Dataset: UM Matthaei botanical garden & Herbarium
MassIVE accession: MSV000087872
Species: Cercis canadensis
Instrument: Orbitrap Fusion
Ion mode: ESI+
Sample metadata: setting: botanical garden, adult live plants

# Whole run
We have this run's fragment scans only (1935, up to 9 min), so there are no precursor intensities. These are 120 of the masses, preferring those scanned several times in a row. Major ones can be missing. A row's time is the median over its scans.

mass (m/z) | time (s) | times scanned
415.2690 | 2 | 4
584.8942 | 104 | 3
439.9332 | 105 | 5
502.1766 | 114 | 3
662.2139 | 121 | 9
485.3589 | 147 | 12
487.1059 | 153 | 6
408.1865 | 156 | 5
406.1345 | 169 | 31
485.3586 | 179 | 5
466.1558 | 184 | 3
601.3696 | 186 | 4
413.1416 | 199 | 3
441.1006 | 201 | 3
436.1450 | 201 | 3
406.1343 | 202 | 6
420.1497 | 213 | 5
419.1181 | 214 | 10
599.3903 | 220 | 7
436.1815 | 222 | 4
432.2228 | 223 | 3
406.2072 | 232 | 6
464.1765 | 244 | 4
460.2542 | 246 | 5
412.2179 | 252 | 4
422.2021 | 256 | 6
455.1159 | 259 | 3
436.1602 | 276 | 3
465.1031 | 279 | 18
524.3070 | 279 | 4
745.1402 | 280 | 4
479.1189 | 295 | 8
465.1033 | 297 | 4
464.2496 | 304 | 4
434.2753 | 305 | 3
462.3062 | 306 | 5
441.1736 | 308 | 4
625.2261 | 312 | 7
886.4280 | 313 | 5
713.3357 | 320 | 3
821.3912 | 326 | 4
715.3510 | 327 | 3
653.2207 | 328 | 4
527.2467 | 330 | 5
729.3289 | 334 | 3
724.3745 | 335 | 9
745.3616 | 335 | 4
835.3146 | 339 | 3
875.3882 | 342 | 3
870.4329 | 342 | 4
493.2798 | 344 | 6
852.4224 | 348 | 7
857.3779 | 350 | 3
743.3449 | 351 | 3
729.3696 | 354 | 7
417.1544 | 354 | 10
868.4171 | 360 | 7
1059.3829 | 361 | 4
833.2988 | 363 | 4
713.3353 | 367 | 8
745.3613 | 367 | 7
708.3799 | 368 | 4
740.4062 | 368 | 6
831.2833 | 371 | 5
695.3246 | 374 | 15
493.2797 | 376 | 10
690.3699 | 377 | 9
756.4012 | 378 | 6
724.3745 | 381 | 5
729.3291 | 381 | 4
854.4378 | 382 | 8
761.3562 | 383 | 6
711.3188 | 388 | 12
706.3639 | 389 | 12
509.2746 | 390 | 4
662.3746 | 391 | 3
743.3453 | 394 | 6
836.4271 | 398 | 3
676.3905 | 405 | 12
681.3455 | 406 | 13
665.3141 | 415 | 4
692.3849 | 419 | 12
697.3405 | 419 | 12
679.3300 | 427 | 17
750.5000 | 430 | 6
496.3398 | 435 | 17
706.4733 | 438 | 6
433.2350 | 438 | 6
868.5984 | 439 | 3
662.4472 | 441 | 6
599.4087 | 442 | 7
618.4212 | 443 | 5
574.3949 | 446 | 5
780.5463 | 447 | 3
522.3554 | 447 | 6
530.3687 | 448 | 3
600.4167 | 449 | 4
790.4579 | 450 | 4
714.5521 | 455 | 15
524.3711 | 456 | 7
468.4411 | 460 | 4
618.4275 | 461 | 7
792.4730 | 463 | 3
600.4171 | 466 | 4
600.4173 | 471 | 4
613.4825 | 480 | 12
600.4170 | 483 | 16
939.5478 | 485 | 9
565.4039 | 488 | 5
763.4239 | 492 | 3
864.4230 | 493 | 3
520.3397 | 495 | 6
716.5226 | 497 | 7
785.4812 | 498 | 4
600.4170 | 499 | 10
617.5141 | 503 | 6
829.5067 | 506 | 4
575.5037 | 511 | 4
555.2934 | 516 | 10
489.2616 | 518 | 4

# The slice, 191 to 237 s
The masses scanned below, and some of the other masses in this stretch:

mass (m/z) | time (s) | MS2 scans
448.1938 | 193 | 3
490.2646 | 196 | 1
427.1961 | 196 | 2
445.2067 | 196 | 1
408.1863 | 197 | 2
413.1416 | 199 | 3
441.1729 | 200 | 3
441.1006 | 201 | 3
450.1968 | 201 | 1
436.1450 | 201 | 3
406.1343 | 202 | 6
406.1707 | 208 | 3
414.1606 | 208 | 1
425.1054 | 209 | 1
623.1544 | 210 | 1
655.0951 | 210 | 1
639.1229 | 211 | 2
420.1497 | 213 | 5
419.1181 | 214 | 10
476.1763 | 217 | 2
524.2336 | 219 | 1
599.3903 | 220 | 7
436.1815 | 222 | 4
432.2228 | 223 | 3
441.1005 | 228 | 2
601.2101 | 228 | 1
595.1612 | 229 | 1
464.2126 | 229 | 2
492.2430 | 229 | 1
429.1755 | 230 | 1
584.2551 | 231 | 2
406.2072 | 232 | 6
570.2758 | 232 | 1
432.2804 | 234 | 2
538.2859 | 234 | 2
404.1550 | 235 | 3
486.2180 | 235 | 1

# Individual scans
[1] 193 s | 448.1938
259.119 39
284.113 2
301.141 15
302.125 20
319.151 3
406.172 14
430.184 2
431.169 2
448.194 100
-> Tentatively NC1=NC2NCC(CNc3ccc(C(=O)NC(CCC(=O)O)C(=O)O)cc3)NC2C(=O)N1 (C19H25N7O6, [M+H]+). Likely class: Carboxylic acids and derivatives.
Peak formulas, by exact mass: 284.113 = C13H18NO6+ | 301.141 = C13H21N2O6+ | 448.194 = C19H26N7O6+ (precursor)
Chance of each structure for C19H25N7O6 [M+H]+: NC1=NC2NCC(CNc3ccc(C(=O)NC(CCC(=O)O)C(=O)O)cc3)NC2C(=O)N1 (58%) | other (42%)

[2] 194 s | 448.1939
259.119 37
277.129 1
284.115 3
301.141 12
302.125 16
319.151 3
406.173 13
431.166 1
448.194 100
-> Tentatively NC1=NC2NCC(CNc3ccc(C(=O)NC(CCC(=O)O)C(=O)O)cc3)NC2C(=O)N1 (C19H25N7O6, [M+H]+). Likely class: Carboxylic acids and derivatives.
Peak formulas, by exact mass: 406.173 = C18H24N5O6+ (CH2N2 lost) | 448.194 = C19H26N7O6+ (precursor)
Chance of each structure for C19H25N7O6 [M+H]+: NC1=NC2NCC(CNc3ccc(C(=O)NC(CCC(=O)O)C(=O)O)cc3)NC2C(=O)N1 (59%) | other (41%)

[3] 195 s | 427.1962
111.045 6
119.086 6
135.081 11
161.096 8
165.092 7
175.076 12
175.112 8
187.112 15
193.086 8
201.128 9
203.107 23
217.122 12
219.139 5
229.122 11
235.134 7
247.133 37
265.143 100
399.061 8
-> Likely formula C21H30O9 ([M+H]+, ion C21H31O9+).
Peak formulas, by exact mass: 111.045 = C6H7O2+ | 119.086 = C9H11+ | 135.081 = C9H11O+ | 161.096 = C11H13O+ | 165.092 = C10H13O2+ | 175.076 = C11H11O2+ | 175.112 = C12H15O+ | 187.112 = C13H15O+ | 193.086 = C11H13O3+ | 201.128 = C14H17O+ | 203.107 = C13H15O2+ | 217.122 = C14H17O2+ | 219.139 = C14H19O2+ | 229.122 = C15H17O2+ | 235.134 = C14H19O3+ | 247.133 = C15H19O3+ | 265.143 = C15H21O4+

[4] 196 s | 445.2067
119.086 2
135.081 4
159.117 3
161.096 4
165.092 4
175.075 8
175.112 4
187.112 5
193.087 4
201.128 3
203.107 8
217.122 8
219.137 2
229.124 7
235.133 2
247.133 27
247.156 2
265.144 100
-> [M+H]+ of C21H32O10; a weak lead is dihydrophaseic acid 4-O-glucoside, CC(C=CC1(O)C2(C)COC1(C)CC(OC1OC(CO)C(O)C(O)C1O)C2)=CC(=O)O or something close to it. Likely class: Prenol lipids.
Peak formulas, by exact mass: 175.075 = C11H11O2+ | 187.112 = C13H15O+ | 203.107 = C13H15O2+ | 217.122 = C14H17O2+ | 229.124 = C15H17O2+ | 265.144 = C15H21O4+

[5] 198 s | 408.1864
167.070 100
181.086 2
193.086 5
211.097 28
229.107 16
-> [M+NH4]+ of C17H26O10; a weak lead is COc1cc(CC(O)CO)cc(OC)c1OC1OC(CO)C(O)C(O)C1O or something close to it.
Peak formulas, by exact mass: 167.070 = C9H11O3+ | 193.086 = C11H13O3+ | 211.097 = C11H15O4+ | 229.107 = C11H17O5+
Chance of each structure for C17H26O10 [M+NH4]+: COc1cc(CC(O)CO)cc(OC)c1OC1OC(CO)C(O)C(O)C1O (33%) | Todatriol glucoside, COc1cc(CC(O)COC2OC(CO)C(O)C(O)C2O)cc(O)c1OC (10%) | COc1cc(CC(O)COC2OC(CO)C(O)C(O)C2O)cc(OC)c1O (6%) | other (51%)

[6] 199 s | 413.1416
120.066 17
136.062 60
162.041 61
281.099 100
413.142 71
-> Comes out with scan 5, and together they fit one molecule, C17H26O10, as [M+NH4]+ there and [M+Na]+ here. Without that clue: Tentatively N6-Threonylcarbamoyladenosine, CC(O)C(NC(=O)Nc1ncnc2c1ncn2C1OC(CO)C(O)C1O)C(=O)O (C15H20N6O8, [M+H]+).
Peak formulas, by exact mass: 120.066 = C4H10NO3+ | 281.099 = C9H17N2O8+ | 413.142 = C15H21N6O8+ (precursor)
Chance of each structure for C15H20N6O8 [M+H]+: N6-Threonylcarbamoyladenosine, CC(O)C(NC(=O)Nc1ncnc2c1ncn2C1OC(CO)C(O)C1O)C(=O)O (68%) | other (32%)

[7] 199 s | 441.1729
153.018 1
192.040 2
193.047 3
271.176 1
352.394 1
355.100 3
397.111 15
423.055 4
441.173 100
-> Formula: undetermined. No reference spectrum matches.

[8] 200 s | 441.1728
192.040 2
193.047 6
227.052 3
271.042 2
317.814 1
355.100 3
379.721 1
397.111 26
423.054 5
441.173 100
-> Formula: undetermined. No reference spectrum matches.

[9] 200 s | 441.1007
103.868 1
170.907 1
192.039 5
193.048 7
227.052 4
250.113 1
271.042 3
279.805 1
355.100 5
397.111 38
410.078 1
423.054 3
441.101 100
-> Ion formula C17H22NaO12+; adduct and structure open. This ion alone may not settle the call.

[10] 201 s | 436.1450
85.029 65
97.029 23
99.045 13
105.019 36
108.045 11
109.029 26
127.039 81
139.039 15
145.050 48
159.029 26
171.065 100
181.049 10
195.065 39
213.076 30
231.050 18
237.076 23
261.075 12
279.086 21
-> Likely formula C17H22O12 ([M+NH4]+, ion C17H26NO12+). Likely class: Organooxygen compounds.
Peak formulas, by exact mass: 85.029 = C4H5O2+ | 97.029 = C5H5O2+ | 99.045 = C5H7O2+ | 105.019 = C3H5O4+ | 109.029 = C6H5O2+ | 127.039 = C6H7O3+ | 139.039 = C7H7O3+ | 145.050 = C6H9O4+ | 159.029 = C6H7O5+ | 171.065 = C8H11O4+ | 181.049 = C9H9O4+ | 195.065 = C10H11O4+ | 213.076 = C10H13O5+ | 231.050 = C9H11O7+
Chance of each structure for C17H22O12 [M+NH4]+: COc1cc(OC2OC(COC(=O)CC(=O)O)C(O)C(O)C2O)cc(OC)c1O (in silico) (20%) | other (80%)

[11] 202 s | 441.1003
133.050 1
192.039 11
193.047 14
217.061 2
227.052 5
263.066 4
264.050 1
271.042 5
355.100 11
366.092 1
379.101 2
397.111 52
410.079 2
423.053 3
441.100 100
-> Comes out with scan 10, and the two masses fit one molecule, C17H22O12, as [M+NH4]+ there and [M+Na]+ here. So this ion is probably C17H22NaO12+.

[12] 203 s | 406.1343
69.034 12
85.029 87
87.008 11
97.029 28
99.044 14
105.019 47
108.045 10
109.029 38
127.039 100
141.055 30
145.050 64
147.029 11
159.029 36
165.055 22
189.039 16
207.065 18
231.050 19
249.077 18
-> Likely formula C16H20O11 ([M+NH4]+, ion C16H24NO11+). Likely class: Organooxygen compounds.
Peak formulas, by exact mass: 69.034 = C4H5O+ | 85.029 = C4H5O2+ | 87.008 = C3H3O3+ | 97.029 = C5H5O2+ | 99.044 = C5H7O2+ | 105.019 = C3H5O4+ | 109.029 = C6H5O2+ | 127.039 = C6H7O3+ | 141.055 = C7H9O3+ | 145.050 = C6H9O4+ | 147.029 = C5H7O5+ | 159.029 = C6H7O5+ | 165.055 = C9H9O3+ | 189.039 = C7H9O6+ | 207.065 = C11H11O4+ | 231.050 = C9H11O7+ | 249.077 = C13H13O5+
Chance of each structure for C16H20O11 [M+NH4]+: COc1cc(OC2OC(COC(=O)CC(=O)O)C(O)C(O)C2O)ccc1O (in silico) (13%) | other (87%)

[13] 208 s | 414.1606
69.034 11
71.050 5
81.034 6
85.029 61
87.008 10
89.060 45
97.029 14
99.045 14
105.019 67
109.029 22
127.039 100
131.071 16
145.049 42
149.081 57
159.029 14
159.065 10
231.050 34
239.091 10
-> Likely formula C15H24O12 ([M+NH4]+, ion C15H28NO12+).
Peak formulas, by exact mass: 69.034 = C4H5O+ | 71.050 = C4H7O+ | 81.034 = C5H5O+ | 85.029 = C4H5O2+ | 87.008 = C3H3O3+ | 89.060 = C4H9O2+ | 97.029 = C5H5O2+ | 99.045 = C5H7O2+ | 105.019 = C3H5O4+ | 109.029 = C6H5O2+ | 127.039 = C6H7O3+ | 131.071 = C6H11O3+ | 145.049 = C6H9O4+ | 149.081 = C6H13O4+ | 159.029 = C6H7O5+ | 239.091 = C12H15O5+

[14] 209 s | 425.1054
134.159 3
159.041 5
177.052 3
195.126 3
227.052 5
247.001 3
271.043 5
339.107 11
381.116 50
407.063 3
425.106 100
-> Likely formula C17H22O11 ([M+Na]+, ion C17H22NaO11+).

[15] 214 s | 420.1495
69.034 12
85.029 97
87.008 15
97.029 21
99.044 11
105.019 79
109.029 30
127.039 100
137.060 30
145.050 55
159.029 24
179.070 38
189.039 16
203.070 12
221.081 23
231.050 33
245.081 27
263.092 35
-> Appears at about the same time as scan 14, and the two masses fit one molecule, C17H22O11, as [M+Na]+ there and [M+NH4]+ here. So this ion is probably C17H26NO11+.
Peak formulas, by exact mass: 69.034 = C4H5O+ | 85.029 = C4H5O2+ | 87.008 = C3H3O3+ | 97.029 = C5H5O2+ | 99.044 = C5H7O2+ | 105.019 = C3H5O4+ | 109.029 = C6H5O2+ | 127.039 = C6H7O3+ | 137.060 = C8H9O2+ | 145.050 = C6H9O4+ | 159.029 = C6H7O5+ | 179.070 = C10H11O3+ | 189.039 = C7H9O6+ | 203.070 = C12H11O3+ | 221.081 = C12H13O4+ | 231.050 = C9H11O7+ | 245.081 = C14H13O4+ | 263.092 = C14H15O5+
Chance of each structure for C17H22O11 [M+NH4]+: O=C(O)CC(=O)OCC1OC(OCCc2ccc(O)c(O)c2)C(O)C(O)C1O (in silico) (13%) | other (87%)

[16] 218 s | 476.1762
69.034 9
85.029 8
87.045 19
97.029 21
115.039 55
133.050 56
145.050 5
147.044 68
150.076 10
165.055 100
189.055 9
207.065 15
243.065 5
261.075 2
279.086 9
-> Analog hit: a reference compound | O=C(O)CCc1cc2ccoc2cc1OC1OC(COC2OCC(O)(CO)C2O)C(O)C(O)C1O | [M+NH4]+ | delta -42.0106 | -C2H2O. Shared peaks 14, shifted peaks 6. So [M+NH4]+ of C20H26O12. Treat the relationship as a lead only.
Peak formulas, by exact mass: 69.034 = C4H5O+ | 85.029 = C4H5O2+ | 87.045 = C4H7O2+ | 97.029 = C5H5O2+ | 115.039 = C5H7O3+ | 133.050 = C5H9O4+ | 145.050 = C6H9O4+ | 147.044 = C9H7O2+ | 150.076 = C5H12NO4+ | 165.055 = C9H9O3+ | 189.055 = C11H9O3+ | 207.065 = C11H11O4+ | 279.086 = C14H15O6+

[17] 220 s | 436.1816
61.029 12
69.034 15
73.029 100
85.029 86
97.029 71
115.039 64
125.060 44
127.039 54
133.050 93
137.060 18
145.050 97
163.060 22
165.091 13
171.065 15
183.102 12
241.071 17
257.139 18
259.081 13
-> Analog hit: Glucopyranoside, 2-phenylethyl 2-O-beta-D-xylopyranosyl- | OCC1OC(OCCc2ccccc2)C(OC2OCC(O)C(O)C2O)C(O)C1O | [M+NH4]+ | delta +1.9793 | +O -CH2. 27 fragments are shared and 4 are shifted. So [M+NH4]+ of C18H26O11. The link is tentative.
Peak formulas, by exact mass: 61.029 = C2H5O2+ | 69.034 = C4H5O+ | 73.029 = C3H5O2+ | 85.029 = C4H5O2+ | 97.029 = C5H5O2+ | 115.039 = C5H7O3+ | 127.039 = C6H7O3+ | 133.050 = C5H9O4+ | 145.050 = C6H9O4+ | 163.060 = C6H11O5+ | 241.071 = C11H13O6+ | 259.081 = C11H15O7+

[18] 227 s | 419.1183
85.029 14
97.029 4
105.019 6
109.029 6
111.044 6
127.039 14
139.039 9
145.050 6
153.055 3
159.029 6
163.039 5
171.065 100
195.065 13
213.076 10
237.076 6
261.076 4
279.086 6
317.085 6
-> Likely formula C17H22O12 ([M+H]+, ion C17H23O12+). Likely class: Organooxygen compounds.
Peak formulas, by exact mass: 85.029 = C4H5O2+ | 97.029 = C5H5O2+ | 105.019 = C3H5O4+ | 109.029 = C6H5O2+ | 111.044 = C6H7O2+ | 127.039 = C6H7O3+ | 139.039 = C7H7O3+ | 145.050 = C6H9O4+ | 159.029 = C6H7O5+ | 163.039 = C9H7O3+ | 171.065 = C8H11O4+ | 195.065 = C10H11O4+ | 213.076 = C10H13O5+ | 237.076 = C12H13O5+
Chance of each structure for C17H22O12 [M+H]+: COc1cc(OC2OC(COC(=O)CC(=O)O)C(O)C(O)C2O)cc(OC)c1O (in silico) (13%) | COc1cc(OC2OC(COC(=O)CC(=O)O)C(O)C(O)C2O)cc(O)c1OC (in silico) (6%) | other (81%)

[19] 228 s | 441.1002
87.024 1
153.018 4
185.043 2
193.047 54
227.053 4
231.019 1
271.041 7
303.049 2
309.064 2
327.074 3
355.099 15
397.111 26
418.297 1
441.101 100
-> Likely formula C17H22O12 ([M+Na]+, ion C17H22NaO12+).
Peak formulas, by exact mass: 153.018 = C7H5O4+ | 193.047 = C8H10NaO4+ | 227.053 = C8H12NaO6+ | 303.049 = C13H12NaO7+ | 441.101 = C17H22NaO12+ (precursor)
Chance of each structure for C17H22O12 [M+Na]+: COc1cc(O)cc(OC)c1OC1OC(COC(=O)CC(=O)O)C(O)C(O)C1O (in silico) (13%) | COc1cc(OC2OC(COC(=O)CC(=O)O)C(O)C(O)C2O)cc(OC)c1O (in silico) (11%) | other (76%)

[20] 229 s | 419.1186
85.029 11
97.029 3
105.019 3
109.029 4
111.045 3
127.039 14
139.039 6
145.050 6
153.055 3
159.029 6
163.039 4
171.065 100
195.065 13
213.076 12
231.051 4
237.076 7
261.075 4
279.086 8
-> Likely formula C17H22O12 ([M+H]+, ion C17H23O12+). Likely class: Organooxygen compounds.
Peak formulas, by exact mass: 85.029 = C4H5O2+ | 109.029 = C6H5O2+ | 127.039 = C6H7O3+ | 139.039 = C7H7O3+ | 145.050 = C6H9O4+ | 159.029 = C6H7O5+ | 171.065 = C8H11O4+ | 195.065 = C10H11O4+ | 213.076 = C10H13O5+ | 237.076 = C12H13O5+
Chance of each structure for C17H22O12 [M+H]+: COc1cc(OC2OC(COC(=O)CC(=O)O)C(O)C(O)C2O)cc(OC)c1O (in silico) (13%) | COc1cc(OC2OC(COC(=O)CC(=O)O)C(O)C(O)C2O)cc(O)c1OC (in silico) (6%) | other (81%)

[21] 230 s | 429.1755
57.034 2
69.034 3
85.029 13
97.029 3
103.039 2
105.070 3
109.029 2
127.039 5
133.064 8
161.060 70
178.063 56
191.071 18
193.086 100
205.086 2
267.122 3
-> Ion formula C20H29O10+; adduct and structure open.
Peak formulas, by exact mass: 85.029 = C4H5O2+ | 127.039 = C6H7O3+ | 133.064 = C9H9O+ | 161.060 = C10H9O2+ | 178.063 = C10H10O3+• | 191.071 = C11H11O3+ | 193.086 = C11H13O3+
Chance of each structure for C20H30O11 [M+H-H2O]+: COc1cc(C=CCO)cc(OC)c1OC(CO)COC1OC(CO)C(O)C(O)C1O (12%) | other (88%)

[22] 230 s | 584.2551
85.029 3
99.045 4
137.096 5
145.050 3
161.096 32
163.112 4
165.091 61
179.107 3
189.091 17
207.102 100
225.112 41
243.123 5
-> Likely formula C24H38O15 ([M+NH4]+, ion C24H42NO15+).
Peak formulas, by exact mass: 137.096 = C9H13O+ | 161.096 = C11H13O+ | 163.112 = C11H15O+ | 165.091 = C10H13O2+ | 189.091 = C12H13O2+ | 207.102 = C12H15O3+ | 225.112 = C12H17O4+ | 243.123 = C12H19O5+

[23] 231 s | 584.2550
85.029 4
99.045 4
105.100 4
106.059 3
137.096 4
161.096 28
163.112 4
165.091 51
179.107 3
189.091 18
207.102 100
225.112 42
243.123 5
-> Likely formula C24H38O15 ([M+NH4]+, ion C24H42NO15+).
Peak formulas, by exact mass: 99.045 = C5H7O2+ | 161.096 = C11H13O+ | 163.112 = C11H15O+ | 165.091 = C10H13O2+ | 189.091 = C12H13O2+ | 207.102 = C12H15O3+ | 225.112 = C12H17O4+ | 243.123 = C12H19O5+

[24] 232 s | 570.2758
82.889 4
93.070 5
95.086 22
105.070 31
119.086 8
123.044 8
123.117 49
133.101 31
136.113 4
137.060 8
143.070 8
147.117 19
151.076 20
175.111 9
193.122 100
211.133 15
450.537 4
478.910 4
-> Ion formula probably C24H44NO14+.
Peak formulas, by exact mass: 93.070 = C7H9+ | 95.086 = C7H11+ | 105.070 = C8H9+ | 119.086 = C9H11+ | 123.044 = C7H7O2+ | 123.117 = C9H15+ | 133.101 = C10H13+ | 137.060 = C8H9O2+ | 143.070 = C7H11O3+ | 147.117 = C11H15+ | 151.076 = C9H11O2+ | 175.111 = C12H15O+ | 193.122 = C12H17O2+ | 211.133 = C12H19O3+
Chance of each structure for C24H40O14 [M+NH4]+: CCCCCCC=CC(CC(=O)OC1C(OC2OC(CO)C(O)C(O)C2O)OC(CO)C(O)C1O)C(=O)O (13%) | other (87%)

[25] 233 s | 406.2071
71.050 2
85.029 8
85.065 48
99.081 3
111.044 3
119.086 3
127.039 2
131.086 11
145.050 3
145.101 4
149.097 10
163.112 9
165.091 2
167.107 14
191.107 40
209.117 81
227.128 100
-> [M+NH4]+, C18H28O9, C(C(=O)O)C1CCC(=O)C1CC=CCCOC1OC(CO)C(O)C(O)C1O, 12:4+3O fatty acyl hexoside [level 2] Regioisomers cannot be ruled out by MS2.
Peak formulas, by exact mass: 71.050 = C4H7O+ | 85.029 = C4H5O2+ | 85.065 = C5H9O+ | 99.081 = C6H11O+ | 111.044 = C6H7O2+ | 127.039 = C6H7O3+ | 131.086 = C10H11+ | 145.050 = C6H9O4+ | 145.101 = C11H13+ | 149.097 = C10H13O+ | 163.112 = C11H15O+ | 165.091 = C10H13O2+ | 167.107 = C10H15O2+ | 191.107 = C12H15O2+ | 209.117 = C12H17O3+ | 227.128 = C12H19O4+

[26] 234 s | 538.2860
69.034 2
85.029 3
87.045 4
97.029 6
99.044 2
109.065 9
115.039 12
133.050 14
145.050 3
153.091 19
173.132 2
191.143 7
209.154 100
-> Likely formula C24H40O12 ([M+NH4]+, ion C24H44NO12+).
Peak formulas, by exact mass: 97.029 = C5H5O2+ | 109.065 = C7H9O+ | 115.039 = C5H7O3+ | 133.050 = C5H9O4+ | 153.091 = C9H13O2+ | 191.143 = C13H19O+ | 209.154 = C13H21O2+

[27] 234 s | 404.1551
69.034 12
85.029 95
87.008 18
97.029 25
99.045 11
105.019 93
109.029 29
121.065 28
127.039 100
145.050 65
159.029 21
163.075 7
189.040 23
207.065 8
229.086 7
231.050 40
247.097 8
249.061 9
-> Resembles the [M+NH4]+ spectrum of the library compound (Cc1cc(OC2OC(COC(=O)CC(=O)O)C(O)C(O)C2O)c(C(C)C)cc1O, m/z 432.1864); the precursor differs by -C2H4. (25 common, 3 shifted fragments) Formula C17H22O10, [M+NH4]+. Treat the relationship as a lead only.
Peak formulas, by exact mass: 69.034 = C4H5O+ | 85.029 = C4H5O2+ | 87.008 = C3H3O3+ | 97.029 = C5H5O2+ | 99.045 = C5H7O2+ | 105.019 = C3H5O4+ | 109.029 = C6H5O2+ | 121.065 = C8H9O+ | 127.039 = C6H7O3+ | 145.050 = C6H9O4+ | 159.029 = C6H7O5+ | 163.075 = C10H11O2+ | 189.040 = C7H9O6+ | 231.050 = C9H11O7+

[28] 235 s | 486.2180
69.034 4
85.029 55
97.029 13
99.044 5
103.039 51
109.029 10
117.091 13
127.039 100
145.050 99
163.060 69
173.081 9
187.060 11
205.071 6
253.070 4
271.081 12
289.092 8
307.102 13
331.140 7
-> Likely formula C19H32O13 ([M+NH4]+, ion C19H36NO13+).
Peak formulas, by exact mass: 85.029 = C4H5O2+ | 97.029 = C5H5O2+ | 99.044 = C5H7O2+ | 103.039 = C4H7O3+ | 109.029 = C6H5O2+ | 117.091 = C6H13O2+ | 127.039 = C6H7O3+ | 145.050 = C6H9O4+ | 163.060 = C6H11O5+ | 173.081 = C8H13O4+ | 187.060 = C8H11O5+ | 205.071 = C8H13O6+

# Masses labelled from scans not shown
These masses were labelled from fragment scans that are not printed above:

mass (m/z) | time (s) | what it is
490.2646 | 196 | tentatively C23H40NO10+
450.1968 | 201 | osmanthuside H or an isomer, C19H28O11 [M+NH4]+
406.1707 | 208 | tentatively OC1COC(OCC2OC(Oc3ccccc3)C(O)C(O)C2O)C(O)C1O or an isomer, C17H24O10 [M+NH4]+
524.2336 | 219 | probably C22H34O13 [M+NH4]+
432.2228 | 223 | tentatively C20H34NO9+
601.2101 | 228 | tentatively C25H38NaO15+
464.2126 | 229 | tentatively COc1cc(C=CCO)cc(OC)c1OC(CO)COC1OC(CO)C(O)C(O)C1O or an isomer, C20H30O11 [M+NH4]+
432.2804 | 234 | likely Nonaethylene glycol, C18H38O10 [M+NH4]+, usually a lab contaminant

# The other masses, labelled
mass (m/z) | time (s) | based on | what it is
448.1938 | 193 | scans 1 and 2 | tentatively NC1=NC2NCC(CNc3ccc(C(=O)NC(CCC(=O)O)C(=O)O)cc3)NC2C(=O)N1, C19H25N7O6 [M+H]+
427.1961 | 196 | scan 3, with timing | probably [M+H-H2O]+ of the molecule that gives 445.2067 (tentatively dihydrophaseic acid 4-O-glucoside or an isomer)
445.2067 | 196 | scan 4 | tentatively dihydrophaseic acid 4-O-glucoside or an isomer, C21H32O10 [M+H]+
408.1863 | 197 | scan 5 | tentatively COc1cc(CC(O)CO)cc(OC)c1OC1OC(CO)C(O)C(O)C1O or an isomer, C17H26O10 [M+NH4]+
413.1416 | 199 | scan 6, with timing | tentatively N6-Threonylcarbamoyladenosine, C15H20N6O8 [M+H]+, though it may just be [M+Na]+ of the molecule that gives 408.1863 (tentatively COc1cc(CC(O)CO)cc(OC)c1OC1OC(CO)C(O)C(O)C1O or an isomer)
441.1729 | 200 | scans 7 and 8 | unknown
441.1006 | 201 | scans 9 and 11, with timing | probably [M+Na]+ of the molecule that gives 436.1450 (C17H22O12)
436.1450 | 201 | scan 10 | probably C17H22O12 [M+NH4]+
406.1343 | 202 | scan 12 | probably C16H20O11 [M+NH4]+
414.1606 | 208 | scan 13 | probably C15H24O12 [M+NH4]+
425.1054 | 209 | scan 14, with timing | probably [M+Na]+ of the molecule that gives 420.1497 (C17H22O11)
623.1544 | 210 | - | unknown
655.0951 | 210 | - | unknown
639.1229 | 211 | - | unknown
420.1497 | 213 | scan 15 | probably C17H22O11 [M+NH4]+
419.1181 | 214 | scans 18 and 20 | probably C17H22O12 [M+H]+
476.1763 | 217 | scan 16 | probably C20H26O12 [M+NH4]+
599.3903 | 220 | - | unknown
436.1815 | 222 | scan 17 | probably C18H26O11 [M+NH4]+
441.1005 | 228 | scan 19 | probably C17H22O12 [M+Na]+
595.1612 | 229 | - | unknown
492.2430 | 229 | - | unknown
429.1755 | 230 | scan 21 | C20H29O10+
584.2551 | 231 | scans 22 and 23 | probably C24H38O15 [M+NH4]+
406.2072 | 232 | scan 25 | putatively 12:4+3O fatty acyl hexoside or an isomer, C18H28O9 [M+NH4]+
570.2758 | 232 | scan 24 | tentatively C24H44NO14+
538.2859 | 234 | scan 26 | probably C24H40O12 [M+NH4]+
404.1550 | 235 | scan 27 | probably C17H22O10 [M+NH4]+
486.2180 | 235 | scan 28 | probably C19H32O13 [M+NH4]+

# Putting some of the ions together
- At 196 s, 2 masses probably come from one molecule, tentatively dihydrophaseic acid 4-O-glucoside or an isomer (C21H32O10): 445.2067 [M+H]+ and 427.1961 [M+H-H2O]+.
- At 201 s, 2 masses probably come from one molecule, C17H22O12: 436.1450 [M+NH4]+ and 441.1006 [M+Na]+.
- At 213 s, 2 masses probably come from one molecule, C17H22O11: 420.1497 [M+NH4]+ and 425.1054 [M+Na]+.